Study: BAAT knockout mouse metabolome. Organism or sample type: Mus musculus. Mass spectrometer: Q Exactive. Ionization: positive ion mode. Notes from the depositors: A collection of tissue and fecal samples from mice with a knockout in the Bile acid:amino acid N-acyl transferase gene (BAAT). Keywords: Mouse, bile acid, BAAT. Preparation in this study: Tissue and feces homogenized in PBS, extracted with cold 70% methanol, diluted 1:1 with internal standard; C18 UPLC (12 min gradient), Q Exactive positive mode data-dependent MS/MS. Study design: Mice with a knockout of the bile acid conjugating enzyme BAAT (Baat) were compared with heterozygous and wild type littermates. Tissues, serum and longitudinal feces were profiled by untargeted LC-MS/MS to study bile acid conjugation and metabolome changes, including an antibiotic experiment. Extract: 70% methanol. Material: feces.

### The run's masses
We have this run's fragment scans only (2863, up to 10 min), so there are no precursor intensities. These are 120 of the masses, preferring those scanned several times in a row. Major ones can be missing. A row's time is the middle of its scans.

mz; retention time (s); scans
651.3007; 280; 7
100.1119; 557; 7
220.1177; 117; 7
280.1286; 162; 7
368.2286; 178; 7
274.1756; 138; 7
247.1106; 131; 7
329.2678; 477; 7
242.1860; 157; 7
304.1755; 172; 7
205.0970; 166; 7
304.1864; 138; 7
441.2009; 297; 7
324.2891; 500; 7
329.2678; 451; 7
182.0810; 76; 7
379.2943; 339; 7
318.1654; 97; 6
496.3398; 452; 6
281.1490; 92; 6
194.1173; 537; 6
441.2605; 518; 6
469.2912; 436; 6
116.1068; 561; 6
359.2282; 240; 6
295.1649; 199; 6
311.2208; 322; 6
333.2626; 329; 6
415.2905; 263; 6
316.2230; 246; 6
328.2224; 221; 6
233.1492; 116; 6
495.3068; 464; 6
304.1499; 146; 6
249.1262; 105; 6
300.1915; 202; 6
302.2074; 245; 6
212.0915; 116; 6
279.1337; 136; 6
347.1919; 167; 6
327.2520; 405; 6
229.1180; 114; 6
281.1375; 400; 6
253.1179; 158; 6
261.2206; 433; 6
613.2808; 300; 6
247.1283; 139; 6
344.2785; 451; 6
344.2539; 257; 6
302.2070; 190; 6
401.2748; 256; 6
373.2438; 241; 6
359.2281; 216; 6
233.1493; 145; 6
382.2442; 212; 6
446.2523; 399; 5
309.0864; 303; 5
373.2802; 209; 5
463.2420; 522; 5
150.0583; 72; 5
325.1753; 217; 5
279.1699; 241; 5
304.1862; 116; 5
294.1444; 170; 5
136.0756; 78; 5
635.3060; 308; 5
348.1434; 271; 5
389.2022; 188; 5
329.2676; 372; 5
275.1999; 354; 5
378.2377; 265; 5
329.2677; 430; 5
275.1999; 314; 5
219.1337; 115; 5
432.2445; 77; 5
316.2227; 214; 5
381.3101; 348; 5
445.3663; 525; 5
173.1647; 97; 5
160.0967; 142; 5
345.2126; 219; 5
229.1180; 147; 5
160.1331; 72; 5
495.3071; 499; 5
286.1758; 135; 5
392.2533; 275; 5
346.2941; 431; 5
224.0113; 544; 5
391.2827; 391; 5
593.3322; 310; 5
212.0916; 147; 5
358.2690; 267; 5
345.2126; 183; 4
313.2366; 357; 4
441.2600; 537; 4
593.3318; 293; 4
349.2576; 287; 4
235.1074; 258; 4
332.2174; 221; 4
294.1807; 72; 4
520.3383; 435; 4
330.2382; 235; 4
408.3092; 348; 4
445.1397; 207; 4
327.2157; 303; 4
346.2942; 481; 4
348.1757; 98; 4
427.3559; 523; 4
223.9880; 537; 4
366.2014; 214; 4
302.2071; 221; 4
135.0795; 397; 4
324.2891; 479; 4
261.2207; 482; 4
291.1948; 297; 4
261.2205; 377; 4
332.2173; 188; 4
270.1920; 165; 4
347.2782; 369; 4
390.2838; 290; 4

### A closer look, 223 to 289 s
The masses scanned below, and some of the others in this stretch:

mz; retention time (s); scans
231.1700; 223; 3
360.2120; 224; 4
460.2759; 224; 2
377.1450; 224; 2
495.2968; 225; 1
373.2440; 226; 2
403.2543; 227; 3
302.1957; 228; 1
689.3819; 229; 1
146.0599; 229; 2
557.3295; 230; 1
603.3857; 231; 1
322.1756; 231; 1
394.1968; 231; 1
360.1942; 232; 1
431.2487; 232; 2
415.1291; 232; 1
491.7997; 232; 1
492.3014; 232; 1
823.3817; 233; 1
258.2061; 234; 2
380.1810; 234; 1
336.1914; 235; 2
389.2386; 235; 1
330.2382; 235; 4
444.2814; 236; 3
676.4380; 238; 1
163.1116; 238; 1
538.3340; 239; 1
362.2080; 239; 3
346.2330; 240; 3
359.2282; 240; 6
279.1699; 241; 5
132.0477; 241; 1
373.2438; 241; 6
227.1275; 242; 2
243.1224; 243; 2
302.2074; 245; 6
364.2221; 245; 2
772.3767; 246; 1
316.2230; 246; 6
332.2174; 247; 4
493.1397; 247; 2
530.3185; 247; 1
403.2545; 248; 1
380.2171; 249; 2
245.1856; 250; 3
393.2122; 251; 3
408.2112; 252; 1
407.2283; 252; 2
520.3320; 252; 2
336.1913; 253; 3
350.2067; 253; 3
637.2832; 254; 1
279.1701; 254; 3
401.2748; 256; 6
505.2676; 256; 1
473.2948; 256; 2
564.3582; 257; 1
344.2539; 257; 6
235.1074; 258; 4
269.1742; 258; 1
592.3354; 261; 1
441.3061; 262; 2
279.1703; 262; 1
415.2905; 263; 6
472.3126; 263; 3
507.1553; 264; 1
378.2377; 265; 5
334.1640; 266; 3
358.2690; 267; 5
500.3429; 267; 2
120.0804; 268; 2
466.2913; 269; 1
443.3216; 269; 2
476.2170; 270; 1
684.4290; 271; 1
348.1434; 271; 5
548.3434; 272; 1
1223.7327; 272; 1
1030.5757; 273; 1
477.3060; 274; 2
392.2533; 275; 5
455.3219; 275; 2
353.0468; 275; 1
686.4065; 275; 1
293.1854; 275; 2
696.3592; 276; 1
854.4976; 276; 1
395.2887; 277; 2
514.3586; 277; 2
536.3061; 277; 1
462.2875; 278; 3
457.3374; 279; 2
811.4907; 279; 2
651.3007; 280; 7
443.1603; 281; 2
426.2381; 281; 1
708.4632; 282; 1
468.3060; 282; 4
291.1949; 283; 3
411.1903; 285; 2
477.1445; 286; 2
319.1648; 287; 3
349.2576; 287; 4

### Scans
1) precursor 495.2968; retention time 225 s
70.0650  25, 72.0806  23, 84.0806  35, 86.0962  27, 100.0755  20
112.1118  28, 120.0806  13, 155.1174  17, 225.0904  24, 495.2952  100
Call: Likely formula C28H38N4O4 ([M+H]+, ion C28H39N4O4+).
Chance of each structure for C28H38N4O4 [M+H]+:
O=C1CC2NCCCNCCCCN(CCCN1)C(=O)CCc1ccc(O)c(c1)Oc1ccc2cc1 (in silico), p=17%
not listed, p=83%
Peak formulas, by exact mass:
70.0650 = C4H8N+
72.0806 = C4H10N+
84.0806 = C5H10N+
86.0962 = C5H12N+
100.0755 = C5H10NO+
112.1118 = C7H14N+
120.0806 = C8H10N+
155.1174 = C8H15N2O+
225.0904 = C15H13O2+
495.2952 = precursor

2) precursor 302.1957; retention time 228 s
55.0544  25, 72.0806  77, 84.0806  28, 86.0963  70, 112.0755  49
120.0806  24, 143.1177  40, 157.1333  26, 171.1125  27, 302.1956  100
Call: Best ion formula, uncertain: C15H28NO5+. This scan alone may not settle the call.
Chance of each structure for C15H27NO5 [M+H]+:
CC1CCCC(CC(=O)OC(CC(=O)[O-])C[N+](C)(C)C)O1 (in silico), p=10%
not listed, p=90%
Peak formulas, by exact mass:
55.0544 = C4H7+
72.0806 = C4H10N+
84.0806 = C5H10N+
86.0963 = C5H12N+
112.0755 = C6H10NO+
120.0806 = C8H10N+
302.1956 = precursor

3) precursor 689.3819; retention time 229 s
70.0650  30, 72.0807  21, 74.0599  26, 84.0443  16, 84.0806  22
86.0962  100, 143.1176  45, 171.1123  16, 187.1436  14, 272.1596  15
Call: Likely formula C29H52N8O11 ([M+H]+, ion C29H53N8O11+).
Peak formulas, by exact mass:
70.0650 = C4H8N+
72.0807 = C4H10N+
74.0599 = C3H8NO+
84.0443 = C4H6NO+
84.0806 = C5H10N+
86.0962 = C5H12N+
143.1176 = C7H15N2O+
171.1123 = C8H15N2O2+
187.1436 = C9H19N2O2+
272.1596 = C12H22N3O4+

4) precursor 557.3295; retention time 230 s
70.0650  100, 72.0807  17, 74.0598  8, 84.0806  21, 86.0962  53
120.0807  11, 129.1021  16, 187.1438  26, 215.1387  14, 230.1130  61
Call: Likely formula C25H44N6O8 ([M+H]+, ion C25H45N6O8+). Likely class: Polypeptides.
Peak formulas, by exact mass:
70.0650 = C4H8N+
72.0807 = C4H10N+
74.0598 = C3H8NO+
84.0806 = C5H10N+
86.0962 = C5H12N+
120.0807 = C8H10N+
129.1021 = C6H13N2O+
187.1438 = C9H19N2O2+
215.1387 = C10H19N2O3+
230.1130 = C9H16N3O4+

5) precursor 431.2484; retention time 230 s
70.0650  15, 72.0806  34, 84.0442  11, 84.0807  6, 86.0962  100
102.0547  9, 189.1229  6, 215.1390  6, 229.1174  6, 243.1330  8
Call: Tentatively CCC(C)C(N)C(=O)NC(C)C(=O)NC(C(=O)NC(CCC(=O)O)C(=O)O)C(C)C or a related isomer (C19H34N4O7, [M+H]+).
Peak formulas, by exact mass:
70.0650 = C4H8N+
72.0806 = C4H10N+
84.0442 = C4H6NO+
84.0807 = C5H10N+
86.0962 = C5H12N+
102.0547 = C4H8NO2+
189.1229 = C8H17N2O3+
215.1390 = C10H19N2O3+
229.1174 = C10H17N2O4+
243.1330 = C11H19N2O4+

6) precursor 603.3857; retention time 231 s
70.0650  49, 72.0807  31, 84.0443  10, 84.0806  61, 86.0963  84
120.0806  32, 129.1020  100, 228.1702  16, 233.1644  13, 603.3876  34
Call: Likely formula C31H50N6O6 ([M+H]+, ion C31H51N6O6+).
Chance of each structure for C31H50N6O6 [M+H]+:
CCC(C)C(NC(=O)C(N)Cc1ccccc1)C(=O)NC(C(=O)NC(CCCCN)C(=O)N1CCCC1C(=O)O)C(C)C (in silico), p=7%
CCC(C)C(N)C(=O)NC(Cc1ccccc1)C(=O)NC(C(=O)NC(CCCCN)C(=O)N1CCCC1C(=O)O)C(C)C (in silico), p=4%
not listed, p=89%
Peak formulas, by exact mass:
70.0650 = C4H8N+
72.0807 = C4H10N+
84.0443 = C4H6NO+
84.0806 = C5H10N+
86.0963 = C5H12N+
120.0806 = C8H10N+
129.1020 = C6H13N2O+
228.1702 = C11H22N3O2+
233.1644 = C14H21N2O+
603.3876 = precursor

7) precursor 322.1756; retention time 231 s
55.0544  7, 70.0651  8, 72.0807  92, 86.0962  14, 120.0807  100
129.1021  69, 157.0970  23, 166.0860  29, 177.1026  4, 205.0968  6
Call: Tentatively Val-Gly-Phe, CC(C)C(N)C(=O)NCC(=O)NC(Cc1ccccc1)C(=O)O or a related isomer (C16H23N3O4, [M+H]+). Likely class: Polypeptides.
Peak formulas, by exact mass:
55.0544 = C4H7+
70.0651 = C4H8N+
72.0807 = C4H10N+
86.0962 = C5H12N+
120.0807 = C8H10N+
129.1021 = C6H13N2O+
157.0970 = C7H13N2O2+
166.0860 = C9H12NO2+
177.1026 = C10H13N2O+
205.0968 = C11H13N2O2+

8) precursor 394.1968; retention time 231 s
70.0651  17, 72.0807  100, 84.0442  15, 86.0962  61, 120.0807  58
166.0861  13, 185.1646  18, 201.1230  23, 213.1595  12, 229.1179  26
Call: Tentatively Val-Glu-Phe, CC(C)C(N)C(=O)NC(CCC(=O)O)C(=O)NC(Cc1ccccc1)C(=O)O or a related isomer (C19H27N3O6, [M+H]+). Likely class: Carboxylic acids and derivatives.
Peak formulas, by exact mass:
70.0651 = C4H8N+
72.0807 = C4H10N+
84.0442 = C4H6NO+
86.0962 = C5H12N+
120.0807 = C8H10N+
166.0861 = C9H12NO2+
185.1646 = C10H21N2O+
201.1230 = C9H17N2O3+
213.1595 = C11H21N2O2+
229.1179 = C10H17N2O4+

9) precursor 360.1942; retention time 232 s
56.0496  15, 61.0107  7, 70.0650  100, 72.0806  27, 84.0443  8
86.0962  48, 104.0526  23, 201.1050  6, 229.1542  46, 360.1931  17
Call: Likely formula C16H29N3O4S ([M+H]+, ion C16H30N3O4S+). This scan alone may not settle the call.
Chance of each structure for C16H29N3O4S [M+H]+:
Met-Pro-Leu, CSCCC(N)C(=O)N1CCCC1C(=O)NC(CC(C)C)C(=O)O, p=14%
Met-Pro-Ile, CCC(C)C(NC(=O)C1CCCN1C(=O)C(N)CCSC)C(=O)O, p=12%
not listed, p=74%
Peak formulas, by exact mass:
56.0496 = C3H6N+
61.0107 = C2H5S+
70.0650 = C4H8N+
72.0806 = C4H10N+
84.0443 = C4H6NO+
86.0962 = C5H12N+
104.0526 = C4H10NS+
201.1050 = C9H17N2OS+
229.1542 = C11H21N2O3+
360.1931 = precursor

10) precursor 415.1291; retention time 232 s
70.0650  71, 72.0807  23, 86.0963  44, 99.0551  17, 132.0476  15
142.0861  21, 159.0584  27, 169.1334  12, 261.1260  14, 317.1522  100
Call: [M+H]+ of C14H27N2O8PS, probably CCC(=O)SCCNC(=O)CCNC(=O)C(O)C(C)(C)COP(=O)(O)O. Likely class: Carboxylic acids and derivatives.
Chance of each structure for C14H27N2O8PS [M+H]+:
CCC(=O)SCCNC(=O)CCNC(=O)C(O)C(C)(C)COP(=O)(O)O, p=76%
not listed, p=24%
Peak formulas, by exact mass:
70.0650 = C4H8N+
72.0807 = C4H10N+
86.0963 = C5H12N+
99.0551 = C4H7N2O+
132.0476 = C5H10NOS+ (*NCCSC(=O)CC)
142.0861 = C7H12NO2+
159.0584 = C6H11N2OS+
169.1334 = C9H17N2O+
261.1260 = C11H21N2O3S+
317.1522 = C14H25N2O4S+ (*CC(C)(C)C(O)C(=O)NCCC(=O)NCCSC(=O)CC)

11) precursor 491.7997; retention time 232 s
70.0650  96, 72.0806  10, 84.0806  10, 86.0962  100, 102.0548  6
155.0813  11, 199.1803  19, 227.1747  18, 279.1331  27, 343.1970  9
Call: Fragments with one fitting formula: 155.0813 C7H11N2O2+, 102.0548 C4H8NO2+, 86.0962 C5H12N+, 84.0806 C5H10N+, 72.0806 C4H10N+, 70.0650 C4H8N+. No formula scored well. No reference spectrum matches.

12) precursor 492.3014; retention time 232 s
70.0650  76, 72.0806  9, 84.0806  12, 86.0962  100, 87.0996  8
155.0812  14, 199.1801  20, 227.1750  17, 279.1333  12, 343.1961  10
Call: Best ion formula, uncertain: C21H42N5O8+. This ion alone may not settle the call.
Peak formulas, by exact mass:
70.0650 = C4H8N+
72.0806 = C4H10N+
84.0806 = C5H10N+
86.0962 = C5H12N+
155.0812 = C7H11N2O2+
199.1801 = C11H23N2O+
227.1750 = C12H23N2O2+
343.1961 = C15H27N4O5+

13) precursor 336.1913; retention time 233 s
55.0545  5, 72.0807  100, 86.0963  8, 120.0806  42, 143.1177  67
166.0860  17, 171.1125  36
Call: Likely formula C17H25N3O4 ([M+H]+, ion C17H26N3O4+). Likely class: Polypeptides.
Chance of each structure for C17H25N3O4 [M+H]+:
Ala-Val-Phe, CC(N)C(=O)NC(C(=O)NC(Cc1ccccc1)C(=O)O)C(C)C, p=24%
Val-Ala-Phe, CC(NC(=O)C(N)C(C)C)C(=O)NC(Cc1ccccc1)C(=O)O, p=22%
not listed, p=54%
Peak formulas, by exact mass:
55.0545 = C4H7+
72.0807 = C4H10N+
86.0963 = C5H12N+
120.0806 = C8H10N+
143.1177 = C7H15N2O+
166.0860 = C9H12NO2+
171.1125 = C8H15N2O2+

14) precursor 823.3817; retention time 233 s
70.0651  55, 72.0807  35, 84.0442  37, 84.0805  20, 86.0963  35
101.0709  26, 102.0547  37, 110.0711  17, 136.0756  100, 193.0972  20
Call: Fragments with one fitting formula: 136.0756 C8H10NO+, 110.0711 C5H8N3+, 102.0547 C4H8NO2+, 101.0709 C4H9N2O+, 86.0963 C5H12N+, 84.0805 C5H10N+, 84.0442 C4H6NO+, 72.0807 C4H10N+, 70.0651 C4H8N+. No formula scored well. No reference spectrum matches.

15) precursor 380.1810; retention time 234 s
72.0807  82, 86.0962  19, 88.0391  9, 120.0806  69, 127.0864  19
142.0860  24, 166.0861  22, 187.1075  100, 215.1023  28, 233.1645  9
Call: Tentatively Asp-Val-Phe, CC(C)C(NC(=O)C(N)CC(=O)O)C(=O)NC(Cc1ccccc1)C(=O)O or a related isomer (C18H25N3O6, [M+H]+). Likely class: Polypeptides.
Peak formulas, by exact mass:
72.0807 = C4H10N+
86.0962 = C5H12N+
88.0391 = C3H6NO2+
120.0806 = C8H10N+
127.0864 = C6H11N2O+
142.0860 = C7H12NO2+
166.0861 = C9H12NO2+
187.1075 = C8H15N2O3+
215.1023 = C9H15N2O4+
233.1645 = C14H21N2O+

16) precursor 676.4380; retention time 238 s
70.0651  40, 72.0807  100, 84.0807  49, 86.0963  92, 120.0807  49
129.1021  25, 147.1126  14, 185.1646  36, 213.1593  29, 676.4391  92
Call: Likely formula C34H57N7O7 ([M+H]+, ion C34H58N7O7+).
Peak formulas, by exact mass:
70.0651 = C4H8N+
72.0807 = C4H10N+
84.0807 = C5H10N+
86.0963 = C5H12N+
120.0807 = C8H10N+
129.1021 = C6H13N2O+
147.1126 = C6H15N2O2+
185.1646 = C10H21N2O+
213.1593 = C11H21N2O2+
676.4391 = precursor

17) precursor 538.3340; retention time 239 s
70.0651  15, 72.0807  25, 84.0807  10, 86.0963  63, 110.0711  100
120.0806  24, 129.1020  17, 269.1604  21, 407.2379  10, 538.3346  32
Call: Likely formula C25H43N7O6 ([M+H]+, ion C25H44N7O6+).
Peak formulas, by exact mass:
70.0651 = C4H8N+
72.0807 = C4H10N+
84.0807 = C5H10N+
86.0963 = C5H12N+
110.0711 = C5H8N3+
120.0806 = C8H10N+
129.1020 = C6H13N2O+
269.1604 = C12H21N4O3+
407.2379 = C19H31N6O4+
538.3346 = precursor

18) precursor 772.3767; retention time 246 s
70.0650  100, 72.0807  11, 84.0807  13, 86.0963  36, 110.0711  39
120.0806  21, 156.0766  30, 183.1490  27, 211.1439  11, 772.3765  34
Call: Likely formula C36H53N9O8S ([M+H]+, ion C36H54N9O8S+).
Peak formulas, by exact mass:
70.0650 = C4H8N+
72.0807 = C4H10N+
84.0807 = C5H10N+
86.0963 = C5H12N+
110.0711 = C5H8N3+
120.0806 = C8H10N+
156.0766 = C6H10N3O2+
183.1490 = C10H19N2O+
772.3765 = precursor

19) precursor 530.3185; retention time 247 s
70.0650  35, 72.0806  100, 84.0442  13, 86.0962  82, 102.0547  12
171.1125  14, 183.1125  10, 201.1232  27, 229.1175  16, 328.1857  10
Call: Likely formula C24H43N5O8 ([M+H]+, ion C24H44N5O8+). Likely class: Carboxylic acids and derivatives.
Peak formulas, by exact mass:
70.0650 = C4H8N+
72.0806 = C4H10N+
84.0442 = C4H6NO+
86.0962 = C5H12N+
102.0547 = C4H8NO2+
171.1125 = C8H15N2O2+
183.1125 = C9H15N2O2+
201.1232 = C9H17N2O3+
229.1175 = C10H17N2O4+
328.1857 = C15H26N3O5+

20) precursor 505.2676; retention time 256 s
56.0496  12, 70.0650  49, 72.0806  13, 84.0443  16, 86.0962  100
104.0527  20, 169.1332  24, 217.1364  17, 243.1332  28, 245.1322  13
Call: Best ion formula, uncertain: C22H41N4O7S+.
Peak formulas, by exact mass:
56.0496 = C3H6N+
70.0650 = C4H8N+
72.0806 = C4H10N+
84.0443 = C4H6NO+
86.0962 = C5H12N+
104.0527 = C4H10NS+
169.1332 = C9H17N2O+
217.1364 = C10H21N2OS+
243.1332 = C11H19N2O4+

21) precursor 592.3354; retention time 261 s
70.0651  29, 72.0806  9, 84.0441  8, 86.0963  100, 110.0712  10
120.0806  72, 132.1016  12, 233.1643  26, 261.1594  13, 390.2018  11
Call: Fragments with one fitting formula: 132.1016 C6H14NO2+, 120.0806 C8H10N+, 110.0712 C5H8N3+, 86.0963 C5H12N+, 84.0441 C4H6NO+, 72.0806 C4H10N+, 70.0651 C4H8N+. No formula scored well. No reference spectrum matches.

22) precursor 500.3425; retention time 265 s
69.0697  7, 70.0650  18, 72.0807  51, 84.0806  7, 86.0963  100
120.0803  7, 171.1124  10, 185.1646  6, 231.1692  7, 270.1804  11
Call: Likely formula C24H45N5O6 ([M+H]+, ion C24H46N5O6+). Likely class: Polypeptides.
Peak formulas, by exact mass:
69.0697 = C5H9+
70.0650 = C4H8N+
72.0807 = C4H10N+
84.0806 = C5H10N+
86.0963 = C5H12N+
120.0803 = C8H10N+
171.1124 = C8H15N2O2+
185.1646 = C10H21N2O+
231.1692 = C11H23N2O3+
270.1804 = C13H24N3O3+

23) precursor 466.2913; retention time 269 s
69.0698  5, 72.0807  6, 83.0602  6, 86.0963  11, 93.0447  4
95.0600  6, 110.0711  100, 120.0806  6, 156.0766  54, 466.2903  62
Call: Best ion formula, uncertain: C24H40N3O6+. Likely class: Carboxylic acids and derivatives.
Peak formulas, by exact mass:
69.0698 = C5H9+
72.0807 = C4H10N+
83.0602 = C4H7N2+
86.0963 = C5H12N+
93.0447 = C5H5N2+
95.0600 = C5H7N2+
110.0711 = C5H8N3+
120.0806 = C8H10N+
156.0766 = C6H10N3O2+
466.2903 = precursor

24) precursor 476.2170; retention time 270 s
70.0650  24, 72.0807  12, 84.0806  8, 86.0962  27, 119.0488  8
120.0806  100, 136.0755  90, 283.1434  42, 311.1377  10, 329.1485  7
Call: Likely formula C27H29N3O5 ([M+H]+, ion C27H30N3O5+).
Chance of each structure for C27H29N3O5 [M+H]+:
Phe-Tyr-Phe, NC(Cc1ccccc1)C(=O)NC(Cc1ccc(O)cc1)C(=O)NC(Cc1ccccc1)C(=O)O, p=49%
Tyr-Phe-Phe, NC(Cc1ccc(O)cc1)C(=O)NC(Cc1ccccc1)C(=O)NC(Cc1ccccc1)C(=O)O, p=13%
Phe-Phe-Tyr, NC(Cc1ccccc1)C(=O)NC(Cc1ccccc1)C(=O)NC(Cc1ccc(O)cc1)C(=O)O, p=11%
not listed, p=27%
Peak formulas, by exact mass:
70.0650 = C4H8N+
72.0807 = C4H10N+
84.0806 = C5H10N+
86.0962 = C5H12N+
119.0488 = C8H7O+
120.0806 = C8H10N+
136.0755 = C8H10NO+
283.1434 = C17H19N2O2+
311.1377 = C18H19N2O3+
329.1485 = C18H21N2O4+

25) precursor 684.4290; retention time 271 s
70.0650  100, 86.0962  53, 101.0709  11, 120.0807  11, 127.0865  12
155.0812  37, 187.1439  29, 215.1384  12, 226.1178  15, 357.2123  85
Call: Best ion formula, uncertain: C32H58N7O9+.
Peak formulas, by exact mass:
70.0650 = C4H8N+
86.0962 = C5H12N+
101.0709 = C4H9N2O+
120.0807 = C8H10N+
127.0865 = C6H11N2O+
155.0812 = C7H11N2O2+
187.1439 = C9H19N2O2+
215.1384 = C10H19N2O3+
226.1178 = C10H16N3O3+

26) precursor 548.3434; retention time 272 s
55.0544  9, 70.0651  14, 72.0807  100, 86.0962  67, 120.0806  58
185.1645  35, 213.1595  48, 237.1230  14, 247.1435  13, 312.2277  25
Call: Likely formula C28H45N5O6 ([M+H]+, ion C28H46N5O6+).
Peak formulas, by exact mass:
55.0544 = C4H7+
70.0651 = C4H8N+
72.0807 = C4H10N+
86.0962 = C5H12N+
120.0806 = C8H10N+
185.1645 = C10H21N2O+
213.1595 = C11H21N2O2+
237.1230 = C12H17N2O3+
247.1435 = C14H19N2O2+
312.2277 = C16H30N3O3+

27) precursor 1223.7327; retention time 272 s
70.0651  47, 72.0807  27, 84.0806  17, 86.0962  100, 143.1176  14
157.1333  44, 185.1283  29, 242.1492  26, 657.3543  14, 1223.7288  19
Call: Likely formula C28H49N7O8 ([2M+H]+, ion C56H99N14O16+). This ion alone may not settle the call.
Peak formulas, by exact mass:
70.0651 = C4H8N+
72.0807 = C4H10N+
84.0806 = C5H10N+
86.0962 = C5H12N+
143.1176 = C7H15N2O+
157.1333 = C8H17N2O+
185.1283 = C9H17N2O2+
242.1492 = C11H20N3O3+
1223.7288 = precursor

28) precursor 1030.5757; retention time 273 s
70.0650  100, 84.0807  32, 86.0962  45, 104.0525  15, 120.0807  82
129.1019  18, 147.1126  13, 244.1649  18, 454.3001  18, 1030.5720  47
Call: Likely formula C25H38N4O7 ([2M+NH4]+, ion C50H80N9O14+). This ion alone may not settle the call.
Peak formulas, by exact mass:
70.0650 = C4H8N+
84.0807 = C5H10N+
86.0962 = C5H12N+
120.0807 = C8H10N+
129.1019 = C6H13N2O+
147.1126 = C6H15N2O2+
244.1649 = C11H22N3O3+
1030.5720 = precursor

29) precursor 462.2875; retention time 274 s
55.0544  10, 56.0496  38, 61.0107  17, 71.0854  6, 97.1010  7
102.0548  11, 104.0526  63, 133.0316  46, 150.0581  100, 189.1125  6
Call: Best ion formula, uncertain: C23H44NO6S+.
Peak formulas, by exact mass:
55.0544 = C4H7+
56.0496 = C3H6N+
61.0107 = C2H5S+
71.0854 = C5H11+
97.1010 = C7H13+
102.0548 = C4H8NO2+
104.0526 = C4H10NS+
133.0316 = C5H9O2S+
150.0581 = C5H12NO2S+
189.1125 = C9H17O4+

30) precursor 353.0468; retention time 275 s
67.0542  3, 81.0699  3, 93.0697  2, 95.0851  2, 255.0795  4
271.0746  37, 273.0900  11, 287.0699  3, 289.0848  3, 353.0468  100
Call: Mass differences fit SO3 to 273.0900. Tentative formulas, best first: C11H17N2O7S2+ 0.57; C19H13O5S+ 0.41. The first would be C11H16N2O7S2 as [M+H]+. Assuming C11H17N2O7S2+: assigned ions: 289.0848 C11H17N2O5S+, 287.0699 C11H15N2O5S+, 273.0900 C11H17N2O4S+, 271.0746 C11H15N2O4S+, 255.0795 C11H15N2O3S+, 95.0851 C7H11+, 93.0697 C7H9+, 81.0699 C6H9+, 67.0542 C5H7+. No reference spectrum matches.

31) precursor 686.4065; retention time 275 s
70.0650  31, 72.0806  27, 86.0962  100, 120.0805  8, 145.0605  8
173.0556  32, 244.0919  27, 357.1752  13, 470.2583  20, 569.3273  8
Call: Likely formula C31H55N7O10 ([M+H]+, ion C31H56N7O10+).
Peak formulas, by exact mass:
70.0650 = C4H8N+
72.0806 = C4H10N+
86.0962 = C5H12N+
120.0805 = C8H10N+
145.0605 = C5H9N2O3+
173.0556 = C6H9N2O4+
244.0919 = C9H14N3O5+
470.2583 = C21H36N5O7+
569.3273 = C26H45N6O8+

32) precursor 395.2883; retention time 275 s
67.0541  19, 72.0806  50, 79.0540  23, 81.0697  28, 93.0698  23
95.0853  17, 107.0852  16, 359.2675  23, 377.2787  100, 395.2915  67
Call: Best ion formula, uncertain: C22H39N2O4+. This scan alone may not settle the call.
Peak formulas, by exact mass:
67.0541 = C5H7+
72.0806 = C4H10N+
79.0540 = C6H7+
81.0697 = C6H9+
93.0698 = C7H9+
95.0853 = C7H11+
107.0852 = C8H11+
359.2675 = C22H35N2O2+
377.2787 = C22H37N2O3+
395.2915 = precursor

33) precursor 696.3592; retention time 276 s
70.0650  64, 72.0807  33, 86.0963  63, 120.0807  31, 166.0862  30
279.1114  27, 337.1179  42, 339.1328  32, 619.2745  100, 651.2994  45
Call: Best ion formula, uncertain: C34H51N5NaO9+. This ion alone may not settle the call.
Peak formulas, by exact mass:
70.0650 = C4H8N+
72.0807 = C4H10N+
86.0963 = C5H12N+
120.0807 = C8H10N+
166.0862 = C9H12NO2+
279.1114 = C17H15N2O2+
339.1328 = C19H19N2O4+
651.2994 = C32H44N4NaO9+

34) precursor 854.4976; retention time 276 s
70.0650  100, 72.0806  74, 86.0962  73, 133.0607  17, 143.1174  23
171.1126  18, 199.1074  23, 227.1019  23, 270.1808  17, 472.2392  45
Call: Likely formula C39H67N9O12 ([M+H]+, ion C39H68N9O12+). Likely class: Carboxylic acids and derivatives.
Peak formulas, by exact mass:
70.0650 = C4H8N+
72.0806 = C4H10N+
86.0962 = C5H12N+
133.0607 = C4H9N2O3+
143.1174 = C7H15N2O+
171.1126 = C8H15N2O2+
199.1074 = C9H15N2O3+
227.1019 = C10H15N2O4+
270.1808 = C13H24N3O3+

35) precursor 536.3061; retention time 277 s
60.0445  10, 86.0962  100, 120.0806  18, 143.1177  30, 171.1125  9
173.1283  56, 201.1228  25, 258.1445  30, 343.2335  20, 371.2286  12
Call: Likely formula C26H41N5O7 ([M+H]+, ion C26H42N5O7+). Likely class: Polypeptides.
Peak formulas, by exact mass:
60.0445 = C2H6NO+
86.0962 = C5H12N+
120.0806 = C8H10N+
143.1177 = C7H15N2O+
171.1125 = C8H15N2O2+
173.1283 = C8H17N2O2+
201.1228 = C9H17N2O3+
258.1445 = C11H20N3O4+
343.2335 = C16H31N4O4+
371.2286 = C17H31N4O5+

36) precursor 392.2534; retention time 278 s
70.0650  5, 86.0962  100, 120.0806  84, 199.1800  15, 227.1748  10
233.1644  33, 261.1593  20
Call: Tentatively Phe-Leu-Ile, CCC(C)C(NC(=O)C(CC(C)C)NC(=O)C(N)Cc1ccccc1)C(=O)O or a related isomer (C21H33N3O4, [M+H]+). Likely class: Polypeptides.
Peak formulas, by exact mass:
70.0650 = C4H8N+
86.0962 = C5H12N+
120.0806 = C8H10N+
199.1800 = C11H23N2O+
227.1748 = C12H23N2O2+
233.1644 = C14H21N2O+
261.1593 = C15H21N2O2+

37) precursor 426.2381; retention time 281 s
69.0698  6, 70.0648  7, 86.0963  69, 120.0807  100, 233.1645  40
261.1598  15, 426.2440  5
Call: Likely formula C24H31N3O4 ([M+H]+, ion C24H32N3O4+). Likely class: Polypeptides.
Chance of each structure for C24H31N3O4 [M+H]+:
Phe-Leu-Phe, CC(C)CC(NC(=O)C(N)Cc1ccccc1)C(=O)NC(Cc1ccccc1)C(=O)O, p=25%
Leu-Phe-Phe, CC(C)CC(N)C(=O)NC(Cc1ccccc1)C(=O)NC(Cc1ccccc1)C(=O)O, p=14%
Phe-Phe-Leu, CC(C)CC(NC(=O)C(Cc1ccccc1)NC(=O)C(N)Cc1ccccc1)C(=O)O, p=4%
Phe-Ile-Phe, CCC(C)C(NC(=O)C(N)Cc1ccccc1)C(=O)NC(Cc1ccccc1)C(=O)O, p=3%
not listed, p=54%
Peak formulas, by exact mass:
69.0698 = C5H9+
70.0648 = C4H8N+
86.0963 = C5H12N+
120.0807 = C8H10N+
233.1645 = C14H21N2O+
261.1598 = C15H21N2O2+

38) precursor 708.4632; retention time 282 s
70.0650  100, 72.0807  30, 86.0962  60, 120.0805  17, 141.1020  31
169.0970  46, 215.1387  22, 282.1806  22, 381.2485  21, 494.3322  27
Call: Best ion formula, uncertain: C35H62N7O8+.
Peak formulas, by exact mass:
70.0650 = C4H8N+
72.0807 = C4H10N+
86.0962 = C5H12N+
120.0805 = C8H10N+
141.1020 = C7H13N2O+
169.0970 = C8H13N2O2+
215.1387 = C10H19N2O3+
282.1806 = C14H24N3O3+
494.3322 = C25H44N5O5+

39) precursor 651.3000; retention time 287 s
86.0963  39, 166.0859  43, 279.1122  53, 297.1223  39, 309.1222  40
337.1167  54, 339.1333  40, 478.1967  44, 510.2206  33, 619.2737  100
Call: Likely formula C34H42N4O9 ([M+H]+, ion C34H43N4O9+). Likely class: Tetrapyrroles and derivatives.
Chance of each structure for C34H42N4O9 [M+H]+:
COC(=O)C1C(=O)c2c([nH]c(CC3NC(=O)C(C)=C3CCO)c2C)C1c1[nH]c(CC2NC(=O)C(CCO)=C2C)c(C)c1CCC(=O)O (in silico), p=6%
COC(=O)C1C(=O)c2c([nH]c(Cc3[nH]c(C=O)c(C)c3CCO)c2C)C1c1[nH]c(CC2NC(=O)C(CO)C2C)c(C)c1CCC(=O)O (in silico), p=4%
not listed, p=90%
Peak formulas, by exact mass:
86.0963 = C5H12N+
166.0859 = C9H12NO2+
279.1122 = C17H15N2O2+
297.1223 = C17H17N2O3+
309.1222 = C18H17N2O3+
337.1167 = C19H17N2O4+
339.1333 = C19H19N2O4+
478.1967 = C26H28N3O6+
510.2206 = C27H32N3O7+
619.2737 = C33H39N4O8+

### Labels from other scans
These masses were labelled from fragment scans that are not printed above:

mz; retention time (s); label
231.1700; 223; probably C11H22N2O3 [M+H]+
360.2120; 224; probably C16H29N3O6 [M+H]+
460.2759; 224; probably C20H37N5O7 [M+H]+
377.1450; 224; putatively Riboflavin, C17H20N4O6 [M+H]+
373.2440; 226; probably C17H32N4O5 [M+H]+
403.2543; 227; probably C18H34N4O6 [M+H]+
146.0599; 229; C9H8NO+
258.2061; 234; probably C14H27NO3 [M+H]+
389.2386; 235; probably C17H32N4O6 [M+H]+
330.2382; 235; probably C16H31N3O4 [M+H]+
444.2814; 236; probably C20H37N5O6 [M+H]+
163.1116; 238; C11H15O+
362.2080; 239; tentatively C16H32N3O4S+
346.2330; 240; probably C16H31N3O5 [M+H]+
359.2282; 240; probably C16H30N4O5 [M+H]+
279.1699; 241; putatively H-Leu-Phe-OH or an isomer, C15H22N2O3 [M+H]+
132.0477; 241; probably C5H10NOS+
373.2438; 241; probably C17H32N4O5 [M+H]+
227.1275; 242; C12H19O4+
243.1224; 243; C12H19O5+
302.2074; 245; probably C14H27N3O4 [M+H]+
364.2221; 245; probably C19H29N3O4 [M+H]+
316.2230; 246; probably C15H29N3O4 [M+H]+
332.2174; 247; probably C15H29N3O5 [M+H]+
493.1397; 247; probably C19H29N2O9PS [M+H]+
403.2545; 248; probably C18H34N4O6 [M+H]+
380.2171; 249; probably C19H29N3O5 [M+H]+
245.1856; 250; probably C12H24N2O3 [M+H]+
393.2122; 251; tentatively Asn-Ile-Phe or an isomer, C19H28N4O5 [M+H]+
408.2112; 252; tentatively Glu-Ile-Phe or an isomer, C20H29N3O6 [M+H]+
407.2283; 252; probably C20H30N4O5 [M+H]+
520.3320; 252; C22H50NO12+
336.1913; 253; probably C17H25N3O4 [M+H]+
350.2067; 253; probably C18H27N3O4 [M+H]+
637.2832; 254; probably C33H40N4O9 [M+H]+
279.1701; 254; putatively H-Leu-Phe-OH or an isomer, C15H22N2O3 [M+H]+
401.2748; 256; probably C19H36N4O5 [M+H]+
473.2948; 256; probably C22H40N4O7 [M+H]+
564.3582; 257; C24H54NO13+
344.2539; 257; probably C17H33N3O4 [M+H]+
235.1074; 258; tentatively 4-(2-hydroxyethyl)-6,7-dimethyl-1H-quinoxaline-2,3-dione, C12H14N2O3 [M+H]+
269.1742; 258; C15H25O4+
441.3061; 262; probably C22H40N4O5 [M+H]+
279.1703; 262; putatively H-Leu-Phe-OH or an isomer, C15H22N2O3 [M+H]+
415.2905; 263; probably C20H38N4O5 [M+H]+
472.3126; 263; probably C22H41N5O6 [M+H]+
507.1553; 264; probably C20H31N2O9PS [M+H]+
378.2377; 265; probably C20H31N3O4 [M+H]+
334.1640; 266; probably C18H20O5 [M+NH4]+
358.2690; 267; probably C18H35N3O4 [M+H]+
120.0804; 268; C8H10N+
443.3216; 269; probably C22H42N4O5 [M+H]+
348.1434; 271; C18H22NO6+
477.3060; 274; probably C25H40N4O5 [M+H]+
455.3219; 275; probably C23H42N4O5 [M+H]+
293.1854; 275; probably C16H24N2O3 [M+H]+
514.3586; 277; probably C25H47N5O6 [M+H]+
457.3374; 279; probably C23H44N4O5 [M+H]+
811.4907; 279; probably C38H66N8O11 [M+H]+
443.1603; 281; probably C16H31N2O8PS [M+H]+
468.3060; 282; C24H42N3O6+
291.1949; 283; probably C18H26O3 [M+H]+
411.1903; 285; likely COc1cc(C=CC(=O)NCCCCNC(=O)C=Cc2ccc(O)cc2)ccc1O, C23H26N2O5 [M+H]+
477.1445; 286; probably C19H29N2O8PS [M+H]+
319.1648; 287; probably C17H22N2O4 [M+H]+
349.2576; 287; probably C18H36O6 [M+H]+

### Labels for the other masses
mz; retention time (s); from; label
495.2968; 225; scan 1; probably C28H38N4O4 [M+H]+
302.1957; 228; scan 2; tentatively C15H28NO5+
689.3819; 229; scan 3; probably C29H52N8O11 [M+H]+
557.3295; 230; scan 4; probably C25H44N6O8 [M+H]+
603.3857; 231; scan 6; probably C31H50N6O6 [M+H]+
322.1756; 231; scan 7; tentatively Val-Gly-Phe or an isomer, C16H23N3O4 [M+H]+
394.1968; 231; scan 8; tentatively Val-Glu-Phe or an isomer, C19H27N3O6 [M+H]+
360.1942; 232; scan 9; probably C16H29N3O4S [M+H]+
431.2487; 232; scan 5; tentatively CCC(C)C(N)C(=O)NC(C)C(=O)NC(C(=O)NC(CCC(=O)O)C(=O)O)C(C)C or an isomer, C19H34N4O7 [M+H]+
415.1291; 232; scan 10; likely CCC(=O)SCCNC(=O)CCNC(=O)C(O)C(C)(C)COP(=O)(O)O, C14H27N2O8PS [M+H]+
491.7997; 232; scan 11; unlabelled
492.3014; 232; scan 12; tentatively C21H42N5O8+
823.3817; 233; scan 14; unlabelled
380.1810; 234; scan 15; tentatively Asp-Val-Phe or an isomer, C18H25N3O6 [M+H]+
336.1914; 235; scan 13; probably C17H25N3O4 [M+H]+
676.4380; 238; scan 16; probably C34H57N7O7 [M+H]+
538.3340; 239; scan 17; probably C25H43N7O6 [M+H]+
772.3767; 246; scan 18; probably C36H53N9O8S [M+H]+
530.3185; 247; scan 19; probably C24H43N5O8 [M+H]+
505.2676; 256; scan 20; tentatively C22H41N4O7S+
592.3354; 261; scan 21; unlabelled
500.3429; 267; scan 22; probably C24H45N5O6 [M+H]+
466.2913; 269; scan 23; tentatively C24H40N3O6+
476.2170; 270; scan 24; probably C27H29N3O5 [M+H]+
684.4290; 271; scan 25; tentatively C32H58N7O9+
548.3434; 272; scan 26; probably C28H45N5O6 [M+H]+
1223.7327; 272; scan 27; probably C28H49N7O8 [2M+H]+
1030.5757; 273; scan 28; probably C25H38N4O7 [2M+NH4]+
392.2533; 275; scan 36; tentatively Phe-Leu-Ile or an isomer, C21H33N3O4 [M+H]+
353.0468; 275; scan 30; unlabelled
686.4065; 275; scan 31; probably C31H55N7O10 [M+H]+
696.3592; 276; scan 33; tentatively C34H51N5NaO9+
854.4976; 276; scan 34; probably C39H67N9O12 [M+H]+
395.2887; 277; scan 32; tentatively C22H39N2O4+
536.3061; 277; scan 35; probably C26H41N5O7 [M+H]+
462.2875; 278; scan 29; tentatively C23H44NO6S+
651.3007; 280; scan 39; probably C34H42N4O9 [M+H]+
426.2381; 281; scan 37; probably C24H31N3O4 [M+H]+
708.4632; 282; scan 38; tentatively C35H62N7O8+